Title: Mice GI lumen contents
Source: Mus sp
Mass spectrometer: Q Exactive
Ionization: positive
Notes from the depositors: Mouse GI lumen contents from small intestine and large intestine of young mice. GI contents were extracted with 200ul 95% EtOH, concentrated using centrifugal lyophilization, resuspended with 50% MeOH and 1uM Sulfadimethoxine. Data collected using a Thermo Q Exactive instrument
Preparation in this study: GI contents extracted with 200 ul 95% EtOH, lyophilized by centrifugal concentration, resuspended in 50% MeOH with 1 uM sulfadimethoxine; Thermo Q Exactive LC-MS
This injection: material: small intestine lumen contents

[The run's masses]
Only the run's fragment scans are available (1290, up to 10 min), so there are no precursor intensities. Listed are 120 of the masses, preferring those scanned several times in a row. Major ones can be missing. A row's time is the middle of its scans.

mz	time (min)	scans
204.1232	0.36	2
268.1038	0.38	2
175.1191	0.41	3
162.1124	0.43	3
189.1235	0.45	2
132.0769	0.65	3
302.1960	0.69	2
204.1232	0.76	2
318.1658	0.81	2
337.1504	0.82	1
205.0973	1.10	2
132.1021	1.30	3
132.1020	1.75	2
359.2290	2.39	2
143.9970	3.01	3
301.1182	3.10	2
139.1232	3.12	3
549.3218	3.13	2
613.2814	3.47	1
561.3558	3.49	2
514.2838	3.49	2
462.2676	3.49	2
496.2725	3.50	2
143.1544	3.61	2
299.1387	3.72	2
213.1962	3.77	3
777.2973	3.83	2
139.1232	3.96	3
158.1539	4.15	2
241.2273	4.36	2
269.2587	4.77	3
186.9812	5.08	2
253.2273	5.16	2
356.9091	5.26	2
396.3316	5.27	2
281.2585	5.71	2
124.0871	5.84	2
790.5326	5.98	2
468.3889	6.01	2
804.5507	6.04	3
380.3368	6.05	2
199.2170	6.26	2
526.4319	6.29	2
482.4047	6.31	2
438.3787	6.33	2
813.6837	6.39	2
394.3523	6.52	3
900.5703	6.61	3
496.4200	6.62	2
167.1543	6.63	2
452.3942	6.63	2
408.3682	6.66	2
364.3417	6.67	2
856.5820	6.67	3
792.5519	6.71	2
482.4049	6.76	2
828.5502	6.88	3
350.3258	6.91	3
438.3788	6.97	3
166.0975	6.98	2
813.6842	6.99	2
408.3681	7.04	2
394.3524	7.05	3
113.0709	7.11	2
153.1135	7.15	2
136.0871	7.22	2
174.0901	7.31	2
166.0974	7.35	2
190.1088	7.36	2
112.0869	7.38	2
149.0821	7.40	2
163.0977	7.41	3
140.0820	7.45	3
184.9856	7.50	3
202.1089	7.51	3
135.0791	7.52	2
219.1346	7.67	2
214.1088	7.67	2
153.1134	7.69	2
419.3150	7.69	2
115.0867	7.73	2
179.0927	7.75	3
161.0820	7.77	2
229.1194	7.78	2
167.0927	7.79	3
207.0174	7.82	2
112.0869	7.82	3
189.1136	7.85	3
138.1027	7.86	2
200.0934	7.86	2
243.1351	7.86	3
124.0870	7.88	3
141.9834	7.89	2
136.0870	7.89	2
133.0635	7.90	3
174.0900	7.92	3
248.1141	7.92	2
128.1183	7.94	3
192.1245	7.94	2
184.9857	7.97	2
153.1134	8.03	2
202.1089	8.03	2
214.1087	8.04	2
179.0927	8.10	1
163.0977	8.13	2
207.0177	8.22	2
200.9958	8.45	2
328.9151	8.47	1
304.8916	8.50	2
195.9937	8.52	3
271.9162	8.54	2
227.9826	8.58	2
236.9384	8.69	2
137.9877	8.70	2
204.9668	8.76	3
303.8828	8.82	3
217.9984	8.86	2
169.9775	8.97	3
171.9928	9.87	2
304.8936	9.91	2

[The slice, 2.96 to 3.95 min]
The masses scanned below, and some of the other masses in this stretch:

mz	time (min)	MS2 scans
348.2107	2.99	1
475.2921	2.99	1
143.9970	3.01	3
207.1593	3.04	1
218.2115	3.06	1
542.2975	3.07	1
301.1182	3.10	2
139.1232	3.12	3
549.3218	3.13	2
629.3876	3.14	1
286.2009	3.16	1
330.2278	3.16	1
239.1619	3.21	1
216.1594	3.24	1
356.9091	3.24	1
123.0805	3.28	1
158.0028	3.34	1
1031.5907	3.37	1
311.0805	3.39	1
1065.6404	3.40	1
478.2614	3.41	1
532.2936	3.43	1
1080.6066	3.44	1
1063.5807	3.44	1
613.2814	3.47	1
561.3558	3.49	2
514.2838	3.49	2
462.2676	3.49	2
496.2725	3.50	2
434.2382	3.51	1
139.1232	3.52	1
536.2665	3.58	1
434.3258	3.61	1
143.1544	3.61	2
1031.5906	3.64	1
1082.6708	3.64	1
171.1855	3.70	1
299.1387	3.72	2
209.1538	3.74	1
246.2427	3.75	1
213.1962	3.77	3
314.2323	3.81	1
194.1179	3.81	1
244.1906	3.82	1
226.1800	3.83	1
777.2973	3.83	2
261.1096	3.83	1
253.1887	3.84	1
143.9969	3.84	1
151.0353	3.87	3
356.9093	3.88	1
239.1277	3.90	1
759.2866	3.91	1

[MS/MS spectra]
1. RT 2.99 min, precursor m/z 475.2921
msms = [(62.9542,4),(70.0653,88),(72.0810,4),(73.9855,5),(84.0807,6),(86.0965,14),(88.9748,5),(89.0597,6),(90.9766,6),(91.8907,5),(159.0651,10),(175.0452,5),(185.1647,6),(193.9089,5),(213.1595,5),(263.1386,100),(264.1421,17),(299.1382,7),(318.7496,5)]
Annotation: Low-mass fragments fit 159.0651 C7H11O4+, 89.0597 C4H9O2+, 86.0965 C5H12N+, 84.0807 C5H10N+, 70.0653 C4H8N+. No confident formula. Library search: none.

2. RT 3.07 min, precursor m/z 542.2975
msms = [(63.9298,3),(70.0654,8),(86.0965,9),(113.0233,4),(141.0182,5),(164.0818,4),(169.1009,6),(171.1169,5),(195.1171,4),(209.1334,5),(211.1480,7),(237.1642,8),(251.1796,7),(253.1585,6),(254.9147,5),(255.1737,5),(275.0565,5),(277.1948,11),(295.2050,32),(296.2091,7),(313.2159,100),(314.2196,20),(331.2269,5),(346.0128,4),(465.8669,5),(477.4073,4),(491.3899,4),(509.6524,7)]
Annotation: Low-mass fragments fit 169.1009 C13H13+, 141.0182 C6H5O4+, 86.0965 C5H12N+, 70.0654 C4H8N+. No confident formula. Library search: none.

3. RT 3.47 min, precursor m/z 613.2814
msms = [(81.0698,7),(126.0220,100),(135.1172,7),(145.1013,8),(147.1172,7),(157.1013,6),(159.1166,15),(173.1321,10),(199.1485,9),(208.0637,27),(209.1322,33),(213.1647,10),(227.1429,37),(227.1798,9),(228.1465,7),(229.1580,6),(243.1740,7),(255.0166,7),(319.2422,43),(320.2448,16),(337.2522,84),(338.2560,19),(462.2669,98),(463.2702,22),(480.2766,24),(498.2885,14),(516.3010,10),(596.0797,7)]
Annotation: Tentatively 3-Sulfocholyltaurine, CC(CCC(=O)NCCS(=O)(=O)O)C1CCC2C3C(O)CC4CC(OS(=O)(=O)O)CCC4(C)C3CC(O)C12C or a related isomer (C26H45NO10S2, [M+NH4]+). Likely class: Steroids and steroid derivatives.
Fragment ions: m/z 255.0166 C7H11O8S+; m/z 243.1740 C17H23O+; m/z 229.1580 C16H21O+; m/z 227.1798 C17H23+; m/z 227.1429 C16H19O+; m/z 213.1647 C16H21+; m/z 208.0637 C7H14NO4S+; m/z 199.1485 C15H19+; m/z 173.1321 C13H17+; m/z 159.1166 C12H15+; m/z 157.1013 C12H13+; m/z 147.1172 C11H15+; m/z 145.1013 C11H13+; m/z 135.1172 C10H15+; m/z 126.0220 C2H8NO3S+; m/z 81.0698 C6H9+
Chance of each structure for C26H45NO10S2 [M+NH4]+: 3-Sulfocholyltaurine, CC(CCC(=O)NCCS(=O)(=O)O)C1CCC2C3C(O)CC4CC(OS(=O)(=O)O)CCC4(C)C3CC(O)C12C, p=0.28; CC(CCC(=O)NCCS(=O)(=O)O)C1CCC2C3C(OS(=O)(=O)O)CC4CC(O)CCC4(C)C3CC(O)C12C, p=0.14; CC(CCC(=O)NCCS(=O)(=O)O)C1CCC2C3C(O)CC4CC(O)CCC4(C)C3CC(OS(=O)(=O)O)C12C (in silico), p=0.03; other, p=0.55

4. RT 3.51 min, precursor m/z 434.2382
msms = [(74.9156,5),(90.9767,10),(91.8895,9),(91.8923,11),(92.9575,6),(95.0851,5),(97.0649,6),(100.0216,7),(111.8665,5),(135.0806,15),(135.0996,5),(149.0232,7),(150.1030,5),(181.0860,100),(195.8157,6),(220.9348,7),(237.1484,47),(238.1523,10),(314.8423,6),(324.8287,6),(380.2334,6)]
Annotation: Low-mass fragments fit 150.1030 C8H12N3+, 135.0806 C9H11O+, 97.0649 C6H9O+, 95.0851 C7H11+. Candidate ion formulas, none certain: C20H36NO9+ 0.18. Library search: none.

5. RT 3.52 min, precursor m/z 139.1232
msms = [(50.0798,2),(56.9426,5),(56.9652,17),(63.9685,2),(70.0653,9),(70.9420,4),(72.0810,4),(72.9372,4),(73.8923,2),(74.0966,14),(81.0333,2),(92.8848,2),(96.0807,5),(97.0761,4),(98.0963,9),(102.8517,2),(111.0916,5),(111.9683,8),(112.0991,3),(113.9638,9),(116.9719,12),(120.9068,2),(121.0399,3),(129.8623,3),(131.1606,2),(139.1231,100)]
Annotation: Tentative composition C8H15N2+. The call may need more than this one scan.

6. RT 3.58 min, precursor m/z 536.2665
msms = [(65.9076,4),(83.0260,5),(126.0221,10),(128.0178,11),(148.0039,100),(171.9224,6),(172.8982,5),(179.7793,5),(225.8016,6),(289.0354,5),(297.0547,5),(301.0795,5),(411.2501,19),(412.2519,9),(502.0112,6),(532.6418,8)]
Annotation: Composition C26H43NNaO7S+; not identified further. A better scan would help confirm this.
Fragment ions: m/z 411.2501 C24H36NaO4+; m/z 289.0354 C9H14NaO7S+; m/z 126.0221 C2H8NO3S+

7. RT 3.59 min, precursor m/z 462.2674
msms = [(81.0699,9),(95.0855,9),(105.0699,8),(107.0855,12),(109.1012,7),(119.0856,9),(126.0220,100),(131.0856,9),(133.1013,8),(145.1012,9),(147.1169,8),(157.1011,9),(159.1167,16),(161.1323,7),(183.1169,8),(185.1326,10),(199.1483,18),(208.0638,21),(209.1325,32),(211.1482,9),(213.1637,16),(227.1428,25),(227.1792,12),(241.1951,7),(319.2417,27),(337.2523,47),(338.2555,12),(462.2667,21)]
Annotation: Tentative composition C26H40NO4S+. Possibly formed in the source.
Fragment ions: m/z 462.2667 C26H40NO4S+ (precursor); m/z 337.2523 C24H33O+; m/z 319.2417 C24H31+; m/z 241.1951 C18H25+; m/z 227.1792 C17H23+; m/z 227.1428 C16H19O+; m/z 213.1637 C16H21+; m/z 211.1482 C16H19+; m/z 209.1325 C16H17+; m/z 208.0638 C7H14NO4S+; m/z 199.1483 C15H19+; m/z 185.1326 C14H17+; m/z 183.1169 C14H15+; m/z 161.1323 C12H17+; m/z 159.1167 C12H15+; m/z 157.1011 C12H13+; m/z 147.1169 C11H15+; m/z 145.1012 C11H13+; m/z 133.1013 C10H13+; m/z 131.0856 C10H11+; m/z 126.0220 C2H8NO3S+; m/z 119.0856 C9H11+; m/z 109.1012 C8H13+; m/z 107.0855 C8H11+; m/z 105.0699 C8H9+; m/z 95.0855 C7H11+; m/z 81.0699 C6H9+

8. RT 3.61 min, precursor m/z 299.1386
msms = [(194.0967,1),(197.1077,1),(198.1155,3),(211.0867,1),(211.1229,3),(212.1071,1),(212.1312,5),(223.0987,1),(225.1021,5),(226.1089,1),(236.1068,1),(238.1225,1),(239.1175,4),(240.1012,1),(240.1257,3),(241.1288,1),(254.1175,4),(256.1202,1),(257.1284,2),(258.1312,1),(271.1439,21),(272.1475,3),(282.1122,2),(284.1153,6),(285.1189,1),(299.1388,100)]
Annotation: Tentative composition C17H19N2O3+. A better scan would help confirm this.
Fragment ions: m/z 299.1388 C17H19N2O3+ (precursor); m/z 284.1153 C16H16N2O3+•; m/z 282.1122 C17H16NO3+ (loss of NH3); m/z 271.1439 C16H19N2O2+ (loss of CO); m/z 257.1284 C15H17N2O2+ (loss of C2H2O); m/z 254.1175 C16H16NO2+ (loss of CH3NO); m/z 240.1257 C15H16N2O+•; m/z 239.1175 C15H15N2O+ (loss of C2H4O2); m/z 238.1225 C16H16NO+ (loss of CH3NO2); m/z 225.1021 C14H13N2O+ (loss of C3H6O2); m/z 212.1312 C14H16N2+•; m/z 212.1071 C14H14NO+ (loss of C3H5NO2); m/z 211.1229 C14H15N2+ (loss of C3H4O3); m/z 198.1155 C13H14N2+•; m/z 197.1077 C13H13N2+

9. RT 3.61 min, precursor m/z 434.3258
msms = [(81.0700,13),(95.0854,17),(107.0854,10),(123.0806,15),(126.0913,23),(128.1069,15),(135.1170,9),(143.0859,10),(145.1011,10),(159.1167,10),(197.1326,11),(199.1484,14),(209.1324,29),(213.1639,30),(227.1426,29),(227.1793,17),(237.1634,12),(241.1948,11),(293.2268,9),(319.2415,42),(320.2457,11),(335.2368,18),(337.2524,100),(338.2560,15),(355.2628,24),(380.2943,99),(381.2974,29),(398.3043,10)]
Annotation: Tentatively CC(CCC(=O)OCCN)C1CCC2C3C(O)CC4CC(O)CCC4(C)C3CC(O)C12C (C26H45NO5, [M+H-H2O]+). Likely class: Steroids and steroid derivatives.
Fragment ions: m/z 398.3043 C26H40NO2+ (loss of 2 H2O); m/z 380.2943 C26H38NO+ (loss of 3 H2O); m/z 355.2628 C24H35O2+; m/z 337.2524 C24H33O+; m/z 335.2368 C24H31O+; m/z 319.2415 C24H31+; m/z 241.1948 C18H25+; m/z 237.1634 C18H21+; m/z 227.1793 C17H23+; m/z 227.1426 C16H19O+; m/z 213.1639 C16H21+; m/z 209.1324 C16H17+; m/z 199.1484 C15H19+; m/z 197.1326 C15H17+; m/z 159.1167 C12H15+; m/z 145.1011 C11H13+; m/z 143.0859 C11H11+; m/z 135.1170 C10H15+; m/z 128.1069 C7H14NO+; m/z 126.0913 C7H12NO+; m/z 123.0806 C8H11O+; m/z 107.0854 C8H11+; m/z 95.0854 C7H11+; m/z 81.0700 C6H9+
Chance of each structure for C26H45NO5 [M+H-H2O]+: CC(CCC(=O)OCCN)C1CCC2C3C(O)CC4CC(O)CCC4(C)C3CC(O)C12C, p=0.67; other, p=0.33

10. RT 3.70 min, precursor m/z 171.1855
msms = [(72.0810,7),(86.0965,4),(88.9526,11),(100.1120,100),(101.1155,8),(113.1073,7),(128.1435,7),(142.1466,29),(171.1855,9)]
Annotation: Ion C10H23N2+, likely [M+H]+ of C10H22N2; structure open.
Fragment ions: m/z 171.1855 C10H23N2+ (precursor); m/z 128.1435 C8H18N+ (loss of C2H5N); m/z 113.1073 C6H13N2+ (loss of C4H10); m/z 100.1120 C6H14N+ (loss of C4H9N); m/z 86.0965 C5H12N+ (loss of C5H11N); m/z 72.0810 C4H10N+ (loss of C6H13N)
Chance of each structure for C10H22N2 [M+H]+: N,N,N',N'-tetraethylethene-1,2-diamine, CCN(C=CN(CC)CC)CC, p=0.17; other, p=0.83

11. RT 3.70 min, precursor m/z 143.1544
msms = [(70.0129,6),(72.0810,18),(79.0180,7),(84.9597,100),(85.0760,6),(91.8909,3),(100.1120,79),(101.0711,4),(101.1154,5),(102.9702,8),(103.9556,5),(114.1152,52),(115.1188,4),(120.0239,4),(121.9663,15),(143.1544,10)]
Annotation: Ion C8H19N2+, likely [M+H]+ of C8H18N2; structure open.
Fragment ions: m/z 143.1544 C8H19N2+ (precursor); m/z 100.1120 C6H14N+ (loss of C2H5N); m/z 85.0760 C4H9N2+ (loss of C4H10); m/z 72.0810 C4H10N+ (loss of C4H9N)

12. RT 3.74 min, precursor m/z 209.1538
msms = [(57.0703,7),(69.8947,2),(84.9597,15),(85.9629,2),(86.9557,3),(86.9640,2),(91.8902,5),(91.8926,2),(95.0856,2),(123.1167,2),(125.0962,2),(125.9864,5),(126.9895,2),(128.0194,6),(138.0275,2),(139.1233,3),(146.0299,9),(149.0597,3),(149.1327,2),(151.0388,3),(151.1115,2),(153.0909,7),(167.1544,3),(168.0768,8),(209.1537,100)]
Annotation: Composition C13H21O2+; not identified further. A better scan would help confirm this.

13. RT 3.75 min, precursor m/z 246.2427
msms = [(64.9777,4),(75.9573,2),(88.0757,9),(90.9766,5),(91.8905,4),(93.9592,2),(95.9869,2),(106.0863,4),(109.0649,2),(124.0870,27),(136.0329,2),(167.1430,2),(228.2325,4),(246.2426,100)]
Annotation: Composition C14H32NO2+; not identified further.

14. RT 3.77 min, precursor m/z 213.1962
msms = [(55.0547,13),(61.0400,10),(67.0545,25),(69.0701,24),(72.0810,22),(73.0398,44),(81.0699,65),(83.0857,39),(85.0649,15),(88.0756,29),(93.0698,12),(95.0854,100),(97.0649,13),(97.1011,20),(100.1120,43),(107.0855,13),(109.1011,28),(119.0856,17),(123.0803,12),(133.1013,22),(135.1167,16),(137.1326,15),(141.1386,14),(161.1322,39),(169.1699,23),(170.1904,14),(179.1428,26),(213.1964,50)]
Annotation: Ion C12H25N2O+, likely [M+H]+ of C12H24N2O; structure open.
Fragment ions: m/z 213.1964 C12H25N2O+ (precursor); m/z 170.1904 C11H24N+ (loss of HNCO); m/z 169.1699 C10H21N2+ (loss of C2H4O); m/z 141.1386 C8H17N2+ (loss of C4H8O); m/z 137.1326 C10H17+ (loss of C2H8N2O); m/z 135.1167 C10H15+; m/z 109.1011 C8H13+; m/z 107.0855 C8H11+; m/z 100.1120 C6H14N+; m/z 97.1011 C7H13+; m/z 97.0649 C6H9O+; m/z 95.0854 C7H11+; m/z 93.0698 C7H9+; m/z 88.0756 C4H10NO+; m/z 85.0649 C5H9O+; m/z 83.0857 C6H11+; m/z 81.0699 C6H9+; m/z 73.0398 C2H5N2O+; m/z 72.0810 C4H10N+; m/z 69.0701 C5H9+; m/z 67.0545 C5H7+; m/z 55.0547 C4H7+

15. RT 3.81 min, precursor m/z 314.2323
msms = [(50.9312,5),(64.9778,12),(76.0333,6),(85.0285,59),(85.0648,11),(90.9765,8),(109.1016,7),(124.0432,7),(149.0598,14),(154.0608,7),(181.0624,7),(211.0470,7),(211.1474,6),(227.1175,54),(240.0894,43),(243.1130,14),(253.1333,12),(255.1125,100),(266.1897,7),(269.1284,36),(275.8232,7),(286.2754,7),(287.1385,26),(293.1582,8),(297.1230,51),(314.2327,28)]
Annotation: Composition C17H32NO4+; not identified further. A better scan would help confirm this. Some main peaks are unassigned, so the spectrum may be mixed.

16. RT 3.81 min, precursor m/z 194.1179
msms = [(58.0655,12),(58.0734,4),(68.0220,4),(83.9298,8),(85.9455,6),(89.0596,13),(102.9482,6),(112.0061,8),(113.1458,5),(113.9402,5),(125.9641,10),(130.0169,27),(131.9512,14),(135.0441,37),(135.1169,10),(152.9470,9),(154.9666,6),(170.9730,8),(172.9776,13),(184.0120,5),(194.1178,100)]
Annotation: Tentative composition C11H16NO2+.

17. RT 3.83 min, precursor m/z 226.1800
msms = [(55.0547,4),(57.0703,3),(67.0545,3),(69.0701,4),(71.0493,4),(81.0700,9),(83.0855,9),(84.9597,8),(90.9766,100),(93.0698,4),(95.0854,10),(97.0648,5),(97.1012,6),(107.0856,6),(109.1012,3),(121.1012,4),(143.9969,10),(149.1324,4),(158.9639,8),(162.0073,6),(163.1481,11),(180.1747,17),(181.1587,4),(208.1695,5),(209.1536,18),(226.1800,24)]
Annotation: Tentative composition C13H24NO2+. Some main peaks are unassigned, so the spectrum may be mixed.

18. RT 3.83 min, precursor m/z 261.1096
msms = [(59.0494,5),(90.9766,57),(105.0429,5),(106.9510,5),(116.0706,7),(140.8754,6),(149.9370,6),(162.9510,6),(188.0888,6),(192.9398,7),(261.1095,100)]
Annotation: Composition C13H18NaO4+; not identified further. Another ion of the same compound would help confirm this.

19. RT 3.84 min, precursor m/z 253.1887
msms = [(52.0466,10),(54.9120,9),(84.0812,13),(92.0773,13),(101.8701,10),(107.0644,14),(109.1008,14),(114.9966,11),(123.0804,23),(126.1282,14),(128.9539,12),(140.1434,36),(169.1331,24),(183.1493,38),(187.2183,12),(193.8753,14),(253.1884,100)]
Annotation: Low-mass fragments fit 169.1331 C9H17N2O+, 140.1434 C9H18N+, 126.1282 C8H16N+, 109.1008 C8H13+, 84.0812 C5H10N+. No confident formula. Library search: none.

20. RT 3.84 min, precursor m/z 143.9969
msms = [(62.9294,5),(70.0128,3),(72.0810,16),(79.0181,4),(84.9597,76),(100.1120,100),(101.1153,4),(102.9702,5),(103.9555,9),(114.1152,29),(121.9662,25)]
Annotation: Likely inorganic or metal-containing ion. A better scan would help confirm this.

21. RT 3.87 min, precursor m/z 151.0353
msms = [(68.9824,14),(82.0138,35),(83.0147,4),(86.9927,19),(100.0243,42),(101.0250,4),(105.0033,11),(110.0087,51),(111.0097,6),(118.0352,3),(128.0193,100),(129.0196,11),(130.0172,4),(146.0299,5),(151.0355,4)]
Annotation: Probably not a sample metabolite as such: magnesium adduct ion, MgC5H7N2O2+.

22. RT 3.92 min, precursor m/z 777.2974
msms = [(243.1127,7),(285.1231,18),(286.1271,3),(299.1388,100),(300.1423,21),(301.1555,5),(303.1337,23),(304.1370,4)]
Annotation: Tentative composition C39H45N4O13+. Likely class: Tetrapyrroles and derivatives.
Fragment ions: m/z 303.1337 C16H19N2O4+; m/z 301.1555 C17H21N2O3+; m/z 299.1388 C17H19N2O3+; m/z 285.1231 C16H17N2O3+; m/z 243.1127 C14H15N2O2+

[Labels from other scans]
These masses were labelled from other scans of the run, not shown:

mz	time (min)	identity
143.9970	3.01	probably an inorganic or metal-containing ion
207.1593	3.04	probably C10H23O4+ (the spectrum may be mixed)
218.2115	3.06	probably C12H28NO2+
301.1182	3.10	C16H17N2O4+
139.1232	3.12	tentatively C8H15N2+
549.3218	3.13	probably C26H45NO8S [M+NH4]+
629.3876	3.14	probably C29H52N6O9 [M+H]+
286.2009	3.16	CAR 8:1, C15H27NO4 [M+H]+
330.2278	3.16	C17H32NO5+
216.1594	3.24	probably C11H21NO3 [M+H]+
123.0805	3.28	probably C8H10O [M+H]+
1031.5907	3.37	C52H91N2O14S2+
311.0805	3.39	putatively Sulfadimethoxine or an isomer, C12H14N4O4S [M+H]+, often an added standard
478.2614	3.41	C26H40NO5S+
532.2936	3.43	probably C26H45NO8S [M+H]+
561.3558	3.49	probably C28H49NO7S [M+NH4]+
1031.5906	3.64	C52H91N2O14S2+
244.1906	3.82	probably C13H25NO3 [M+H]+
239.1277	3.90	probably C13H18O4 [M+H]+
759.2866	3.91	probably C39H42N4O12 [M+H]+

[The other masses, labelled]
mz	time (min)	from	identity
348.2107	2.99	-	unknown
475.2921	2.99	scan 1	unknown
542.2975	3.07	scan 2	unknown
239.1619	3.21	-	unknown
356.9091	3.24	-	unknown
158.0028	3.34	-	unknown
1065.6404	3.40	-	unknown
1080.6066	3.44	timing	probably [2M+NH4]+ of the molecule that gives 532.2936 (C26H45NO8S)
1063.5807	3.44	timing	probably [2M+H]+ of the molecule that gives 532.2936 (C26H45NO8S)
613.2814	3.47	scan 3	tentatively 3-Sulfocholyltaurine or an isomer, C26H45NO10S2 [M+NH4]+
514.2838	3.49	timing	probably [M+H-H2O]+ of the molecule that gives 532.2936 (C26H45NO8S)
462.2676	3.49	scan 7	tentatively C26H40NO4S+
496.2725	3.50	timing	probably [M+H-2H2O]+ of the molecule that gives 532.2936 (C26H45NO8S)
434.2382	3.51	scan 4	unknown
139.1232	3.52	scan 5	tentatively C8H15N2+
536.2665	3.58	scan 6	probably C26H43NNaO7S+
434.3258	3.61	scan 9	tentatively CC(CCC(=O)OCCN)C1CCC2C3C(O)CC4CC(O)CCC4(C)C3CC(O)C12C, C26H45NO5 [M+H-H2O]+
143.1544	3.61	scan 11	probably C8H18N2 [M+H]+
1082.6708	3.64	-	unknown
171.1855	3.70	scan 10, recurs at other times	probably C10H22N2 [M+H]+ (perhaps background, or a peak's tail)
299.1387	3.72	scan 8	tentatively C17H19N2O3+
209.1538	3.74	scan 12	probably C13H21O2+
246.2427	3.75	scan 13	probably C14H32NO2+
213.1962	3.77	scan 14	probably C12H24N2O [M+H]+
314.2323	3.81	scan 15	probably C17H32NO4+ (the spectrum may be mixed)
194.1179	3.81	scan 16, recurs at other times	tentatively C11H16NO2+ (perhaps background, or a peak's tail)
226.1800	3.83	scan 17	tentatively C13H24NO2+ (the spectrum may be mixed)
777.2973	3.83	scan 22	tentatively C39H45N4O13+
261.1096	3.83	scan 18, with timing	probably [M+Na]+ of the molecule that gives 239.1277 (C13H18O4)
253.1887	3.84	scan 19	unknown
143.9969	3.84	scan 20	probably an inorganic or metal-containing ion
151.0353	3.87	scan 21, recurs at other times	probably a magnesium adduct ion (perhaps background, or a peak's tail)
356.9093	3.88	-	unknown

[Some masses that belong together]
- At 3.43 min, 5 masses probably come from one molecule, C26H45NO8S: 532.2936 [M+H]+, 514.2838 [M+H-H2O]+, 496.2725 [M+H-2H2O]+, 1063.5807 [2M+H]+ and 1080.6066 [2M+NH4]+.
- At 3.90 min, 2 masses probably come from one molecule, C13H18O4: 239.1277 [M+H]+ and 261.1096 [M+Na]+.